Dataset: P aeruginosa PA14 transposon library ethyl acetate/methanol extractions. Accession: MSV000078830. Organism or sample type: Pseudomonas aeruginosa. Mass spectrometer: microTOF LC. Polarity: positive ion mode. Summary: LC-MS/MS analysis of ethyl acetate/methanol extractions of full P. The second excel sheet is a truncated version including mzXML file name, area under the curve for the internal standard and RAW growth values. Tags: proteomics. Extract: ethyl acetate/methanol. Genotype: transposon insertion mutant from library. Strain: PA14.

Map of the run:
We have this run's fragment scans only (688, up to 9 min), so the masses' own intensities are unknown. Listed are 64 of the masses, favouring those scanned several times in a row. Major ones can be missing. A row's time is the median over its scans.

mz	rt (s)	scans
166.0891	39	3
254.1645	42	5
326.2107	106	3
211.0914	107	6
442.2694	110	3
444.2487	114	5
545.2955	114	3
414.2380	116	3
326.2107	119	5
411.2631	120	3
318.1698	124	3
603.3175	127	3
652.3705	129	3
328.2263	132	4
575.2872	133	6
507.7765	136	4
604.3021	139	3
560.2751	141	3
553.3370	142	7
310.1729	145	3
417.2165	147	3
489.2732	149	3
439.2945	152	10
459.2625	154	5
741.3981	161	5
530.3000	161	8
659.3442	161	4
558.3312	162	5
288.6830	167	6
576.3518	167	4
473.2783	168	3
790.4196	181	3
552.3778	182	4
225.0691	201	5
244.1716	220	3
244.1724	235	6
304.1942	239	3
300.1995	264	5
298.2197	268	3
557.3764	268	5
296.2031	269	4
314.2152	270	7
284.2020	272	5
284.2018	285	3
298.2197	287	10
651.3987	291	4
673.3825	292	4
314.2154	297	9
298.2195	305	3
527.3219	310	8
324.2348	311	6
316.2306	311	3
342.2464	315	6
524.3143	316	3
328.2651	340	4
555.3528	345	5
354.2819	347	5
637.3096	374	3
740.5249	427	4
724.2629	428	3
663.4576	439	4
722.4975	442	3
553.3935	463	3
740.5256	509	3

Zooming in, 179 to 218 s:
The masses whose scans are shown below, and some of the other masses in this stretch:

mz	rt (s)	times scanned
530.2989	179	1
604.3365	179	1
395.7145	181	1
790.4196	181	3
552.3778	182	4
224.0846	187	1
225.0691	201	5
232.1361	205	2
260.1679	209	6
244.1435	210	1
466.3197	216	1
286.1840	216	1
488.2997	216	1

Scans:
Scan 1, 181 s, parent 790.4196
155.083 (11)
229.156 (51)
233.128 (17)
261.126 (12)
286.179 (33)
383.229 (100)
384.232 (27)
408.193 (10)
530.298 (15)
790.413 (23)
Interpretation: Peaks explained: 233.128 C13H17N2O2+, 229.156 C11H21N2O3+, 155.083 C7H11N2O2+. [M+H]+ of C41H55N7O9; probably CCC(C)C(NC(=O)C1CCCN1C(=O)CNC(=O)C1CCCN1C(=O)C(Cc1ccccc1)NC(=O)C1CCCN1C(=O)C(N)Cc1ccc(O)cc1)C(=O)O or a near isomer. Estimated probability 0.71.

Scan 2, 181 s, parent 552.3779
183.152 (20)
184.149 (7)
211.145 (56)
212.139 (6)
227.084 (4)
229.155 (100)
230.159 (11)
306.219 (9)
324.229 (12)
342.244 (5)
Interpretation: Fragment formulas: 342.244 C22H32NO2+, 324.229 C17H30N3O3+, 306.219 C17H28N3O2+, 229.155 C11H21N2O3+, 212.139 C10H18N3O2+, 211.145 C11H19N2O2+. Ion C28H50N5O6+, likely [M+H]+ of C28H49N5O6; structure open. Estimated probability 0.78.
Chance of each structure for C28H49N5O6 [M+H]+: CC(C)CC(N)C(=O)N1CCCC1C(=O)NC(CC(C)C)C(=O)N1CCCC1C(=O)NC(CC(C)C)C(=O)O, p=0.15; CCC(C)C(N)C(=O)N1CCCC1C(=O)NC(C(=O)N1CCCC1C(=O)NC(C(=O)O)C(C)CC)C(C)CC (in silico), p=0.03; other, p=0.82

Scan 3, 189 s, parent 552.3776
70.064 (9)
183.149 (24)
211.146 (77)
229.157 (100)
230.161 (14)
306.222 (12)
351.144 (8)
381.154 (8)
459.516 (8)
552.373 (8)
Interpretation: Ion C28H50N5O6+, likely [M+H]+ of C28H49N5O6; structure open. Estimated probability 0.71.
Chance of each structure for C28H49N5O6 [M+H]+: CCC(C)C(N)C(=O)N1CCCC1C(=O)NC(C(=O)N1CCCC1C(=O)NC(C(=O)O)C(C)CC)C(C)CC (in silico), p=0.13; other, p=0.87

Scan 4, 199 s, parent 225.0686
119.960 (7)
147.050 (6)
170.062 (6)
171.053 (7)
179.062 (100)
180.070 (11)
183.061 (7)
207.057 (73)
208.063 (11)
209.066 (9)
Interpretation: Fragment formulas: 207.057 C13H7N2O+, 179.062 C12H7N2+, 170.062 C11H8NO+. Tentatively phenazine-1-carboxylic acid, O=C(O)c1cccc2nc3ccccc3nc12 or a related isomer (C13H8N2O2, [M+H]+). Estimated probability 0.63.
Chance of each structure for C13H8N2O2 [M+H]+: phenazine-1-carboxylic acid, O=C(O)c1cccc2nc3ccccc3nc12, p=0.41; other, p=0.59

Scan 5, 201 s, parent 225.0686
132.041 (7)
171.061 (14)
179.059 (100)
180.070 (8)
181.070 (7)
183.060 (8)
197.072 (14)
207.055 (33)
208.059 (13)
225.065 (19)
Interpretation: [M+H]+ of C13H8N2O2, probably phenazine-1-carboxylic acid, O=C(O)c1cccc2nc3ccccc3nc12. Estimated probability 0.89. Likely class: Diazanaphthalenes. This scan alone may not settle the call.
Chance of each structure for C13H8N2O2 [M+H]+: phenazine-1-carboxylic acid, O=C(O)c1cccc2nc3ccccc3nc12, p=0.89; other, p=0.11

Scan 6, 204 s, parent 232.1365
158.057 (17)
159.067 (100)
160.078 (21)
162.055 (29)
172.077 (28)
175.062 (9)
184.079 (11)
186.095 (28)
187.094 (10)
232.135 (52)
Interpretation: Ion C14H18NO2+, likely [M+H]+ of C14H17NO2; structure open. This scan alone may not settle the call. Estimated probability 0.73.
Chance of each structure for C14H17NO2 [M+H]+: 1-hydroxy-2-pentylquinolin-4-one, CCCCCc1cc(=O)c2ccccc2n1O, p=0.41; other, p=0.59

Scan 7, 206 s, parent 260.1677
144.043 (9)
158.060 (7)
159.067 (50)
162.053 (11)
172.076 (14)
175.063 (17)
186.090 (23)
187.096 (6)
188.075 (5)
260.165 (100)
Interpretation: Likely calcium adduct ion: CaC15H26N+. Estimated probability 0.70.

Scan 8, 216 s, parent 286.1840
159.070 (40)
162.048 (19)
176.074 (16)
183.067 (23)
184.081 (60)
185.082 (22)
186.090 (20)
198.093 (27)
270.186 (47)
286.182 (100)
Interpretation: Ion formula probably C18H24NO2+. This scan alone may not settle the call.

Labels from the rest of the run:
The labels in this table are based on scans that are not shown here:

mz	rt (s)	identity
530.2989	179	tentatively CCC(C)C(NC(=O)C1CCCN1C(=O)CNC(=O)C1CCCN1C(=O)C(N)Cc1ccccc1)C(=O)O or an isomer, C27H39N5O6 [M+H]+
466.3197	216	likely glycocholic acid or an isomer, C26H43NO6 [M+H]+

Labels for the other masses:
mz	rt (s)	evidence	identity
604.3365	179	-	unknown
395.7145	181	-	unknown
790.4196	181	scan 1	likely CCC(C)C(NC(=O)C1CCCN1C(=O)CNC(=O)C1CCCN1C(=O)C(Cc1ccccc1)NC(=O)C1CCCN1C(=O)C(N)Cc1ccc(O)cc1)C(=O)O or an isomer, C41H55N7O9 [M+H]+
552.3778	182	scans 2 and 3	probably C28H49N5O6 [M+H]+
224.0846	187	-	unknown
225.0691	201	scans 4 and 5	likely phenazine-1-carboxylic acid, C13H8N2O2 [M+H]+
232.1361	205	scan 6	probably C14H17NO2 [M+H]+
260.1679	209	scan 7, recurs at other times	probably a calcium adduct ion (perhaps background, or a peak's tail)
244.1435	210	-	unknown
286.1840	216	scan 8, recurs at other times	tentatively C18H24NO2+ (perhaps background, or a peak's tail)
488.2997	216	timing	probably [M+Na]+ of the molecule that gives 466.3197 (likely glycocholic acid or an isomer)

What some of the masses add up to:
- At 216 s, 2 masses probably come from one molecule, likely glycocholic acid or an isomer (C26H43NO6): 466.3197 [M+H]+ and 488.2997 [M+Na]+.